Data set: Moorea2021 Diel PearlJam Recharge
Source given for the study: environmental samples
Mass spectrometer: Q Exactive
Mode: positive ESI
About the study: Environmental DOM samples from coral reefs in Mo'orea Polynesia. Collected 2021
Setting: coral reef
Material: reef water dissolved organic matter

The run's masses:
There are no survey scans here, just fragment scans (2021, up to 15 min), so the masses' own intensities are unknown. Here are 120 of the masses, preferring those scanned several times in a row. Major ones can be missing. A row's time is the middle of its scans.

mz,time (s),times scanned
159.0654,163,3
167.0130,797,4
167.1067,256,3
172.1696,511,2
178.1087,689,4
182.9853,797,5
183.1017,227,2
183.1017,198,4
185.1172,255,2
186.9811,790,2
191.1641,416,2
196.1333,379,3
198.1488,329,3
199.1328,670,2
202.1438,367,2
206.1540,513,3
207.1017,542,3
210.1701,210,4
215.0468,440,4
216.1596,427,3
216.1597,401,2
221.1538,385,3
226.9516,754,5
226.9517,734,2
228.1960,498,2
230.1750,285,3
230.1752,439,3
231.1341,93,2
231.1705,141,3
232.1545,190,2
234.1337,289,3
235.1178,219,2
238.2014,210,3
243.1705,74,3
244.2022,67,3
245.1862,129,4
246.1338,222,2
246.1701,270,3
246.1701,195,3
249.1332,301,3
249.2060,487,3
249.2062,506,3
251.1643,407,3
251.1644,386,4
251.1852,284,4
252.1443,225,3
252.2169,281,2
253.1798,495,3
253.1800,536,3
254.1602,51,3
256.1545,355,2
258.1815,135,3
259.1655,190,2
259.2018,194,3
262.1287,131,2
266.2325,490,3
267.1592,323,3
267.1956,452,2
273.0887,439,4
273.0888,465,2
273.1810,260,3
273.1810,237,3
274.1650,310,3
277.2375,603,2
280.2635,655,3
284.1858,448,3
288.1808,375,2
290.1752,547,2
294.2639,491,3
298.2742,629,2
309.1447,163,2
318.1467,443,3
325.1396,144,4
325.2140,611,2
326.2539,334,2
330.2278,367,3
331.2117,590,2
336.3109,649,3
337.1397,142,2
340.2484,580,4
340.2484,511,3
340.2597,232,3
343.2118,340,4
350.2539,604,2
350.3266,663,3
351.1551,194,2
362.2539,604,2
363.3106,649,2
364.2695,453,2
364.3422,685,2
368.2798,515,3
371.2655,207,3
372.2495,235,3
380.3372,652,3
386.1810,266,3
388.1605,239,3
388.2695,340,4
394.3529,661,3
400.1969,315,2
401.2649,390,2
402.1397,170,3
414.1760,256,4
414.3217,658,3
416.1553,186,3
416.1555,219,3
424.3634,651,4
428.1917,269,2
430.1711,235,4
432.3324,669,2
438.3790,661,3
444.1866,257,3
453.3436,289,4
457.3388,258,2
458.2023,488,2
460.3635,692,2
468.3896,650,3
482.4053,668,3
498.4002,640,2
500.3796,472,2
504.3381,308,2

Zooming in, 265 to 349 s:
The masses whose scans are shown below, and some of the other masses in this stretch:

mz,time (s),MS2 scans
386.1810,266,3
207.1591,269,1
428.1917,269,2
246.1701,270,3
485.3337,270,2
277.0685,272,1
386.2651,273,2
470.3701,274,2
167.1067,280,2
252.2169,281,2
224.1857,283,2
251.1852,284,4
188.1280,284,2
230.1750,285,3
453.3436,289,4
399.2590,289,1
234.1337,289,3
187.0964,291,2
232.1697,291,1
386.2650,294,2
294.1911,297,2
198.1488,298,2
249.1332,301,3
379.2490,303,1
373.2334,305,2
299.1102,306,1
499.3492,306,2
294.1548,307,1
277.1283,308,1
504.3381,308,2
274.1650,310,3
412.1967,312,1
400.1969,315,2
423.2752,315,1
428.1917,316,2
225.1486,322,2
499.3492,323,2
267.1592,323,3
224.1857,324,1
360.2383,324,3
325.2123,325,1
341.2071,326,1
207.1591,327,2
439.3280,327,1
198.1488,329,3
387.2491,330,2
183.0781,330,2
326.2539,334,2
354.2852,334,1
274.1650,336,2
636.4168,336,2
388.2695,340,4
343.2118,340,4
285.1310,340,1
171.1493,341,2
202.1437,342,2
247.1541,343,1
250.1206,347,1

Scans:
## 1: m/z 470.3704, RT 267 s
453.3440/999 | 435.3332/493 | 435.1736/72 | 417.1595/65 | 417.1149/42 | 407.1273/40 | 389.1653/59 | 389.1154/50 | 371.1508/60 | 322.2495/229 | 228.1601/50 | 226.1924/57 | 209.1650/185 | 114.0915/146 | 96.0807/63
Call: [M+NH4]+ of C24H44N4O4; best candidate, uncertain: O=C1CCCCCNC(=O)CCCCCNC(=O)CCCCCNC(=O)CCCCCN1. Confidence 0.60.
Fragment ions: 96.0807: C6H10N+; 114.0915: C6H12NO+; 209.1650: C12H21N2O+; 226.1924: C12H24N3O+; 228.1601: C12H22NO3+; 322.2495: C18H32N3O2+ loss of C6H16N2O2; 435.3332: C24H43N4O3+ loss of H2O + NH3; 453.3440: C24H45N4O4+ loss of NH3
Candidates for C24H44N4O4 [M+NH4]+, with the chance of each: O=C1CCCCCNC(=O)CCCCCNC(=O)CCCCCNC(=O)CCCCCN1: 60%; something else: 40%

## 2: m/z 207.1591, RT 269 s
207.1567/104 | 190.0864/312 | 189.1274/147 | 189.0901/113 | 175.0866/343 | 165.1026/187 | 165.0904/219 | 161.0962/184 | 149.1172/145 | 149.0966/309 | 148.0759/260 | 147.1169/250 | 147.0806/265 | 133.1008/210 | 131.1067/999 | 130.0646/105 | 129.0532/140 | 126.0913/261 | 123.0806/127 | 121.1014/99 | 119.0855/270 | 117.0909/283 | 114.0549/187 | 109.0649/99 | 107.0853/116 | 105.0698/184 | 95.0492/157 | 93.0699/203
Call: Ion C10H23O4+, likely [M+H]+ of C10H22O4; structure open.

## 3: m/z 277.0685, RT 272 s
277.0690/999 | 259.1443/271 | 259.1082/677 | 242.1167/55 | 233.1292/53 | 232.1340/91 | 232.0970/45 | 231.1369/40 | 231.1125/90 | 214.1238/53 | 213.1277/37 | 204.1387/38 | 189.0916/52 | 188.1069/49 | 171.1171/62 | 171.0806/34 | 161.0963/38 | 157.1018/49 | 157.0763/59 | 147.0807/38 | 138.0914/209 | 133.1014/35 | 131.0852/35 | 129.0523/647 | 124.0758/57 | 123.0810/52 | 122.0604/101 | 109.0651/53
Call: Ion C12H14NaO6+, likely [M+Na]+ of C12H14O6; structure open.

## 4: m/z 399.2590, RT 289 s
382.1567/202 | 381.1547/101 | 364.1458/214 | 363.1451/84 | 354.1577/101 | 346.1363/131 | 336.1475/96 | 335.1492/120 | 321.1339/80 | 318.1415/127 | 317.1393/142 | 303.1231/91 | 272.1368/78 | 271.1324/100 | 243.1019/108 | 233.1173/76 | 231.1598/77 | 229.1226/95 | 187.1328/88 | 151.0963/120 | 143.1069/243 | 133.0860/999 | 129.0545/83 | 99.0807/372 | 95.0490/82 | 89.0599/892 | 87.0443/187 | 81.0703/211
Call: Ion C18H39O9+, likely [M+H]+ of C18H38O9; structure open. Confidence 0.77.
Fragment ions: 81.0703: C6H9+; 87.0443: C4H7O2+; 89.0599: C4H9O2+; 95.0490: C6H7O+; 99.0807: C6H11O+; 129.0545: C6H9O3+; 133.0860: C6H13O3+; 143.1069: C8H15O2+; 151.0963: C6H15O4+; 187.1328: C10H19O3+

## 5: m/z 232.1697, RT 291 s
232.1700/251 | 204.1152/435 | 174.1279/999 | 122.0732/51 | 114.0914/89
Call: Ion C15H22NO+, likely [M+H]+ of C15H21NO; structure open. Confidence 0.74.
Fragment ions: 114.0914: C6H12NO+ loss of C9H10; 174.1279: C12H16N+ loss of C3H6O; 232.1700: precursor

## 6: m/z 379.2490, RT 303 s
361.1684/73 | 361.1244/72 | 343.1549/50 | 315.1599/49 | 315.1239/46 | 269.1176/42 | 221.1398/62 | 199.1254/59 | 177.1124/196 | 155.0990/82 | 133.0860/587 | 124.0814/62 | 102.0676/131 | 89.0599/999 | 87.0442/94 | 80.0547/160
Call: Tentative composition C22H35O5+. Confidence 0.76.
Fragment ions: 87.0442: C4H7O2+

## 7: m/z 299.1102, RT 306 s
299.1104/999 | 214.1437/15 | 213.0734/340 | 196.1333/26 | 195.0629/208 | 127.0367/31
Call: Likely 3R-[3R-(3R-Hydroxybutyryloxy)-butyryloxy)buteric acid, CC(O)CC(=O)OC(C)CC(=O)OC(C)CC(=O)O (C12H20O7, [M+Na]+). Confidence 0.71.
Fragment ions: 127.0367: C4H8NaO3+ loss of C8H12O4; 195.0629: C8H12NaO4+ loss of C4H8O3; 213.0734: C8H14NaO5+ loss of C4H6O2; 299.1104: precursor
Candidates for C12H20O7 [M+Na]+, with the chance of each: 3R-[3R-(3R-Hydroxybutyryloxy)-butyryloxy)buteric acid, CC(O)CC(=O)OC(C)CC(=O)OC(C)CC(=O)O: 71%; something else: 29%

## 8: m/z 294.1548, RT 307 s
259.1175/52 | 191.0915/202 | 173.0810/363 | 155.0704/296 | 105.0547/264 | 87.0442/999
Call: Comes out with scan 7, and the two masses fit one molecule, C12H20O7, as [M+Na]+ there and [M+NH4]+ here. [M+NH4]+ of C12H20O7; best candidate, uncertain: 3R-[3R-(3R-Hydroxybutyryloxy)-butyryloxy)buteric acid, CC(O)CC(=O)OC(C)CC(=O)OC(C)CC(=O)O. Confidence 0.70. Likely class: Carboxylic acids and derivatives.
Fragment ions: 87.0442: C4H7O2+; 105.0547: C4H9O3+ loss of C8H15NO4; 155.0704: C8H11O3+; 173.0810: C8H13O4+ loss of C4H11NO3; 191.0915: C8H15O5+ loss of C4H9NO2; 259.1175: C12H19O6+ loss of H2O + NH3
Candidates for C12H20O7 [M+NH4]+, with the chance of each: 3R-[3R-(3R-Hydroxybutyryloxy)-butyryloxy)buteric acid, CC(O)CC(=O)OC(C)CC(=O)OC(C)CC(=O)O: 70%; something else: 30%

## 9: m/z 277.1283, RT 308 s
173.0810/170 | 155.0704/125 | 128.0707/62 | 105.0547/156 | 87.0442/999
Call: Appears at about the same time as scan 7, and together they fit one molecule, C12H20O7, as [M+Na]+ there and [M+H]+ here. [M+H]+ of C12H20O7; best candidate, uncertain: 3R-[3R-(3R-Hydroxybutyryloxy)-butyryloxy)buteric acid, CC(O)CC(=O)OC(C)CC(=O)OC(C)CC(=O)O. Confidence 0.54.
Fragment ions: 87.0442: C4H7O2+ loss of C8H14O5; 105.0547: C4H9O3+ loss of C8H12O4; 155.0704: C8H11O3+ loss of C4H10O4; 173.0810: C8H13O4+ loss of C4H8O3
Candidates for C12H20O7 [M+H]+, with the chance of each: 3R-[3R-(3R-Hydroxybutyryloxy)-butyryloxy)buteric acid, CC(O)CC(=O)OC(C)CC(=O)OC(C)CC(=O)O: 54%; something else: 46%

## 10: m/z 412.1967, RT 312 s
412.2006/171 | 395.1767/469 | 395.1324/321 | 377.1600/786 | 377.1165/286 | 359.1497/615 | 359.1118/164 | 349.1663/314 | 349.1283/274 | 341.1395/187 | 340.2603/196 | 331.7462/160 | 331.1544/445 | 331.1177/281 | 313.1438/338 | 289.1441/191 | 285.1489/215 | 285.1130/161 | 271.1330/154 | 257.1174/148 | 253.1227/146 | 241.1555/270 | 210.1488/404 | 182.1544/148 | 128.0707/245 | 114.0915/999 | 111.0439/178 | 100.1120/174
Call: The ion is C20H30NO8+. A better scan would help confirm this. Confidence 0.98.
Fragment ions: 111.0439: C6H7O2+; 182.1544: C11H20NO+; 210.1488: C12H20NO2+; 253.1227: C17H17O2+; 271.1330: C17H19O3+; 285.1130: C17H17O4+; 285.1489: C18H21O3+; 289.1441: C17H21O4+ loss of C3H9NO4; 313.1438: C19H21O4+; 331.1177: C18H19O6+; 331.1544: C19H23O5+; 341.1395: C20H21O5+; 349.1283: C18H21O7+; 349.1663: C19H25O6+ loss of CH5NO2; 359.1497: C20H23O6+ loss of 2 H2O + NH3; 377.1600: C20H25O7+ loss of H2O + NH3; 412.2006: precursor

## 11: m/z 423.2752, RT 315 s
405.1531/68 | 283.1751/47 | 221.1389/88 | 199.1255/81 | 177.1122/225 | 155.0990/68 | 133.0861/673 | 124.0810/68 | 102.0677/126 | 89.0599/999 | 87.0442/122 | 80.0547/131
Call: Low-mass fragments fit 133.0861 C6H13O3+, 89.0599 C4H9O2+, 87.0442 C4H7O2+. Commonly read as 133.0861 (polyethylene glycol unit), 89.0599 (polyethylene glycol unit), though other structures fit. Candidate ion formulas, none certain: C24H39O6+, score 0.15. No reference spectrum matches.

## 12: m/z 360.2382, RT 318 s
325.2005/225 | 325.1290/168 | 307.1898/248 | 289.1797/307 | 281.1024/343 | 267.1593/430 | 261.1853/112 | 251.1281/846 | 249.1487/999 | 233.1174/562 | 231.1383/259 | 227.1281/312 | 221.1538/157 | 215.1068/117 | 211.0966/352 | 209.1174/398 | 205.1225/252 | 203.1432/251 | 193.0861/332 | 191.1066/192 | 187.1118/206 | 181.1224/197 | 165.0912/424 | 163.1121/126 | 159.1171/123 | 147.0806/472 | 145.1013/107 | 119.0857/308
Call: Ion C18H34NO6+, likely [M+NH4]+ of C18H30O6; structure open. Confidence 0.90.
Fragment ions: 119.0857: C9H11+; 145.1013: C11H13+; 147.0806: C10H11O+; 159.1171: C12H15+; 163.1121: C11H15O+; 165.0912: C10H13O2+; 181.1224: C11H17O2+ loss of C7H17NO4; 187.1118: C13H15O+; 191.1066: C12H15O2+; 193.0861: C11H13O3+; 227.1281: C12H19O4+ loss of C6H15NO2; 231.1383: C15H19O2+; 249.1487: C15H21O3+; 261.1853: C17H25O2+; 267.1593: C15H23O4+; 289.1797: C18H25O3+; 307.1898: C18H27O4+ loss of 2 H2O + NH3; 325.2005: C18H29O5+ loss of H2O + NH3

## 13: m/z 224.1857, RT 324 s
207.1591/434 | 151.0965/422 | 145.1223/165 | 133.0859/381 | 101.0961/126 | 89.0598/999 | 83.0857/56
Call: C10H22O4, seen as [M+NH4]+; assigned to Triethylene glycol monobutyl ether, CCCCOCCOCCOCCO. Confidence 0.96. Likely class: Organooxygen compounds.
Fragment ions: 83.0857: C6H11+; 89.0598: C4H9O2+ from *CCOCCO; 101.0961: C6H13O+ from *CCOCCCC; 145.1223: C8H17O2+ from *CCOCCOCCCC; 151.0965: C6H15O4+ from *OCCOCCOCCO; 207.1591: C10H23O4+ loss of NH3
Candidates for C10H22O4 [M+NH4]+, with the chance of each: Triethylene glycol monobutyl ether, CCCCOCCOCCOCCO: 96%; something else: 4%

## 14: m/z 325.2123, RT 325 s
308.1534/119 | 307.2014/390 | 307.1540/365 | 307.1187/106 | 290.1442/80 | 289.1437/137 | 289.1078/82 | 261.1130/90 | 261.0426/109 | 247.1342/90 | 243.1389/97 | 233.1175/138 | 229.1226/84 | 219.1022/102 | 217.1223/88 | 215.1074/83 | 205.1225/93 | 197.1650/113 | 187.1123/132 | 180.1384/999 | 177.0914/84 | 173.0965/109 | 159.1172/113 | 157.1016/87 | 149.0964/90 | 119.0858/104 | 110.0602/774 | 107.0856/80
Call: Tentative composition C17H29N2O4+. Confidence 0.68.
Fragment ions: 107.0856: C8H11+; 110.0602: C6H8NO+; 119.0858: C9H11+; 149.0964: C10H13O+ loss of C7H16N2O3; 157.1016: C12H13+; 159.1172: C12H15+ loss of C5H14N2O4; 173.0965: C12H13O+; 177.0914: C11H13O2+ loss of C6H16N2O2; 180.1384: C11H18NO+ loss of C6H11NO3; 197.1650: C11H21N2O+ loss of C6H8O3; 205.1225: C13H17O2+ loss of C4H12N2O2; 215.1074: C14H15O2+; 217.1223: C14H17O2+; 229.1226: C15H17O2+; 233.1175: C14H17O3+; 243.1389: C16H19O2+; 307.2014: C17H27N2O3+ loss of H2O

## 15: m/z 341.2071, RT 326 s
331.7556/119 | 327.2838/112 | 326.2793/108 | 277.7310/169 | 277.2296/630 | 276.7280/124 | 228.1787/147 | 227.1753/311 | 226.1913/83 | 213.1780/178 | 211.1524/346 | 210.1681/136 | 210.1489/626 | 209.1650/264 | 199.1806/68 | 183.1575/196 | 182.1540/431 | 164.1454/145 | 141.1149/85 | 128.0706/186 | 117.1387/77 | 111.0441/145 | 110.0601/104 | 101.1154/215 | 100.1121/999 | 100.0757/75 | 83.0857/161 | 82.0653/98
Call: Tentative composition C17H29N2O5+. Confidence 0.66.
Fragment ions: 82.0653: C5H8N+; 83.0857: C6H11+; 100.0757: C5H10NO+; 100.1121: C6H14N+; 110.0601: C6H8NO+; 111.0441: C6H7O2+; 117.1387: C6H17N2+; 128.0706: C6H10NO2+; 182.1540: C11H20NO+ loss of C6H9NO4; 199.1806: C11H23N2O+ loss of C6H6O4; 209.1650: C12H21N2O+ loss of C5H8O4; 210.1489: C12H20NO2+ loss of C5H9NO3; 227.1753: C12H23N2O2+ loss of C5H6O3

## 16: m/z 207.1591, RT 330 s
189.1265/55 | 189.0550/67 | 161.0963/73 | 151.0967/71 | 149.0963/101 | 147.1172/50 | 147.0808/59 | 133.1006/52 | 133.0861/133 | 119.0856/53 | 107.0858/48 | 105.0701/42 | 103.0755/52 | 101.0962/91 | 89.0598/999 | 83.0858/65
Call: Appears at about the same time as scan 13, and the two masses fit one molecule, C10H22O4, as [M+NH4]+ there and [M+H]+ here. Likely Triethylene glycol monobutyl ether, CCCCOCCOCCOCCO or a close isomer (C10H22O4, [M+H]+). Confidence 0.73. Likely class: Organooxygen compounds.
Fragment ions: 83.0858: C6H11+; 89.0598: C4H9O2+ loss of C6H14O2; 101.0962: C6H13O+ loss of C4H10O3; 103.0755: C5H11O2+ loss of C5H12O2; 105.0701: C8H9+; 107.0858: C8H11+; 119.0856: C9H11+; 133.0861: C6H13O3+ loss of C4H10O; 151.0967: C6H15O4+ loss of C4H8
Candidates for C10H22O4 [M+H]+, with the chance of each: Triethylene glycol monobutyl ether, CCCCOCCOCCOCCO: 27%; something else: 73%

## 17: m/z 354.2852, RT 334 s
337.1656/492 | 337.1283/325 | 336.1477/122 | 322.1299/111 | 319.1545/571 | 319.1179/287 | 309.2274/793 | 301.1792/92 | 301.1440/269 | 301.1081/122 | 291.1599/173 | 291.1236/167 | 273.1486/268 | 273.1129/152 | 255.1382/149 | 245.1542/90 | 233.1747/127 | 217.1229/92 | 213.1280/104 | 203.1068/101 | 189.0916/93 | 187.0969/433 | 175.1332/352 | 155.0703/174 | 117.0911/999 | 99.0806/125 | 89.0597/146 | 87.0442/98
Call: Ion C17H40NO6+, likely [M+NH4]+ of C17H36O6; structure open. Some main peaks are unassigned, so the spectrum may be mixed.

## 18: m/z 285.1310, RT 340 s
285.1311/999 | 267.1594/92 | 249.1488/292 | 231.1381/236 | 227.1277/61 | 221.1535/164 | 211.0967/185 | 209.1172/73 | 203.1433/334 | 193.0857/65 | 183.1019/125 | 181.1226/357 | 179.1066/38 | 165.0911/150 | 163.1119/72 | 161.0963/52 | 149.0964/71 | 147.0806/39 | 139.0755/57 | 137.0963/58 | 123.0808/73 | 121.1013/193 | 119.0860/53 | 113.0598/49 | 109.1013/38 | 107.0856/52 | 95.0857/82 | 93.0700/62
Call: Tentative composition C12H22NaO6+. Confidence 0.75.
Fragment ions: 93.0700: C7H9+; 95.0857: C7H11+ loss of C5H11NaO6; 107.0856: C8H11+; 109.1013: C8H13+ loss of C4H9NaO6; 113.0598: C6H9O2+ loss of C6H13NaO4; 119.0860: C9H11+; 121.1013: C9H13+; 123.0808: C8H11O+; 137.0963: C9H13O+; 139.0755: C8H11O2+; 147.0806: C10H11O+; 149.0964: C10H13O+; 161.0963: C11H13O+; 163.1119: C11H15O+; 165.0911: C10H13O2+; 179.1066: C11H15O2+; 181.1226: C11H17O2+; 183.1019: C10H15O3+; 193.0857: C11H13O3+; 209.1172: C12H17O3+; 211.0967: C11H15O4+; 227.1277: C12H19O4+; 285.1311: precursor

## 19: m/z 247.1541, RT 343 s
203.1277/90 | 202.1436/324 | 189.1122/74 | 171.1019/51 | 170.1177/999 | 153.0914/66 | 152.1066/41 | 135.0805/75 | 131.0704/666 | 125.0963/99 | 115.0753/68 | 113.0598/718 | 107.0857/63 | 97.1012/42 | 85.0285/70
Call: The ion is C12H23O5+. Confidence 0.91.
Fragment ions: 85.0285: C4H5O2+ loss of C8H18O3; 97.1012: C7H13+ loss of C5H10O5; 107.0857: C8H11+; 113.0598: C6H9O2+ loss of C6H14O3; 115.0753: C6H11O2+ loss of C6H12O3; 125.0963: C8H13O+ loss of C4H10O4; 131.0704: C6H11O3+ loss of C6H12O2; 135.0805: C9H11O+; 153.0914: C9H13O2+; 171.1019: C9H15O3+ loss of C3H8O2; 189.1122: C9H17O4+ loss of C3H6O; 203.1277: C10H19O4+ loss of C2H4O

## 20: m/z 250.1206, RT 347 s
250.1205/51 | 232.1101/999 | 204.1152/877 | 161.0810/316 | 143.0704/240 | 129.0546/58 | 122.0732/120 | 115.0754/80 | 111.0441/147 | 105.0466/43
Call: Ion C11H21ClNO3+, likely [M+H]+ of C11H20ClNO3; structure open. Confidence 0.76. Likely class: Fatty Acyls.
Fragment ions: 105.0466: C5H10Cl+ loss of C6H11NO3; 111.0441: C6H7O2+; 115.0754: C6H11O2+ loss of C5H10ClNO; 122.0732: C5H13ClN+ loss of C6H8O3; 129.0546: C6H9O3+ loss of C5H12ClN; 143.0704: C7H11O3+ loss of C4H10ClN; 204.1152: C10H19ClNO+ loss of CH2O2; 232.1101: C11H19ClNO2+ loss of H2O; 250.1205: precursor
Candidates for C11H20ClNO3 [M+H]+, with the chance of each: O=C(O)CCCCC(=O)NCCCCCCl (in silico): 21%; something else: 79%

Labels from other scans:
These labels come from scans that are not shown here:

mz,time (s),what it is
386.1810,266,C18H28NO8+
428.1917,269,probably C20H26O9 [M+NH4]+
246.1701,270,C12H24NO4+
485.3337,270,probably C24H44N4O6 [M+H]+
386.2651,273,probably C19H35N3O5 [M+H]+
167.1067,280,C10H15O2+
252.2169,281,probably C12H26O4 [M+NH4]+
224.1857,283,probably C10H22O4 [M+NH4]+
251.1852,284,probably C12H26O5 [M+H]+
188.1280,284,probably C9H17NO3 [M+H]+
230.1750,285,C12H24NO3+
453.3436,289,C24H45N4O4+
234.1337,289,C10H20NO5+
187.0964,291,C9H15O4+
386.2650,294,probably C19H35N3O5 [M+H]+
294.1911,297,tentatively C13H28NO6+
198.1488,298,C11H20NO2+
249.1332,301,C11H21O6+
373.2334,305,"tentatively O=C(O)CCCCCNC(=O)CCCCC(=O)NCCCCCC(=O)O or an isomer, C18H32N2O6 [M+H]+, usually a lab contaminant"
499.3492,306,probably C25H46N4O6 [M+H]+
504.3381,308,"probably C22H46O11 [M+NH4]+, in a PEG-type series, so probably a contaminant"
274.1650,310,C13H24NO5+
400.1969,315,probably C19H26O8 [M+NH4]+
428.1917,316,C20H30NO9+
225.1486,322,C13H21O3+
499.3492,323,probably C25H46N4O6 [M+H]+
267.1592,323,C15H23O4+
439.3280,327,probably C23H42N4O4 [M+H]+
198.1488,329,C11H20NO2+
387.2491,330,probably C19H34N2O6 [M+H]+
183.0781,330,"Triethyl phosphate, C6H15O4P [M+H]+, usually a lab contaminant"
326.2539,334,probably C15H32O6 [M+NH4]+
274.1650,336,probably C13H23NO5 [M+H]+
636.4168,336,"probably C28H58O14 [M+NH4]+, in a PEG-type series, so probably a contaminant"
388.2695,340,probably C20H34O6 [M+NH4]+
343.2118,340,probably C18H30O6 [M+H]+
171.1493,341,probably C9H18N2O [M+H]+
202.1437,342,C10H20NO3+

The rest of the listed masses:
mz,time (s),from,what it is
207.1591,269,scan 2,probably C10H22O4 [M+H]+
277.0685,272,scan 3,probably C12H14O6 [M+Na]+
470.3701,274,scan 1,"tentatively O=C1CCCCCNC(=O)CCCCCNC(=O)CCCCCNC(=O)CCCCCN1, C24H44N4O4 [M+NH4]+, usually a lab contaminant"
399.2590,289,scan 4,probably C18H38O9 [M+H]+
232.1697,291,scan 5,probably C15H21NO [M+H]+
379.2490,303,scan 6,tentatively C22H35O5+
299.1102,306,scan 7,"likely 3R-[3R-(3R-Hydroxybutyryloxy)-butyryloxy)buteric acid, C12H20O7 [M+Na]+"
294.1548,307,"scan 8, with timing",probably [M+NH4]+ of the molecule that gives 299.1102 (C12H20O7)
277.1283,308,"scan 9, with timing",probably [M+H]+ of the molecule that gives 299.1102 (C12H20O7)
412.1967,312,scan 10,probably C20H30NO8+
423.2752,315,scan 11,unlabelled
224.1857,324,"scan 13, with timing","probably [M+NH4]+ of the molecule that gives 207.1591 (likely Triethylene glycol monobutyl ether or an isomer), usually a lab contaminant"
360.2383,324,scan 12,probably C18H30O6 [M+NH4]+
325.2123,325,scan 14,tentatively C17H29N2O4+
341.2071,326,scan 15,tentatively C17H29N2O5+
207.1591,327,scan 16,"likely Triethylene glycol monobutyl ether or an isomer, C10H22O4 [M+H]+, usually a lab contaminant"
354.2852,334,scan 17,probably C17H36O6 [M+NH4]+ (the spectrum may be mixed)
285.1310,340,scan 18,tentatively C12H22NaO6+
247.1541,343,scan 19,C12H23O5+
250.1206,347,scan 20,probably C11H20ClNO3 [M+H]+

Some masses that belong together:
- At 306 s, 3 masses probably come from one molecule, likely 3R-[3R-(3R-Hydroxybutyryloxy)-butyryloxy)buteric acid (C12H20O7): 299.1102 [M+Na]+, 277.1283 [M+H]+ and 294.1548 [M+NH4]+.
- At 327 s, 2 masses probably come from one molecule, likely Triethylene glycol monobutyl ether or an isomer (C10H22O4), usually a lab contaminant: 207.1591 [M+H]+ and 224.1857 [M+NH4]+.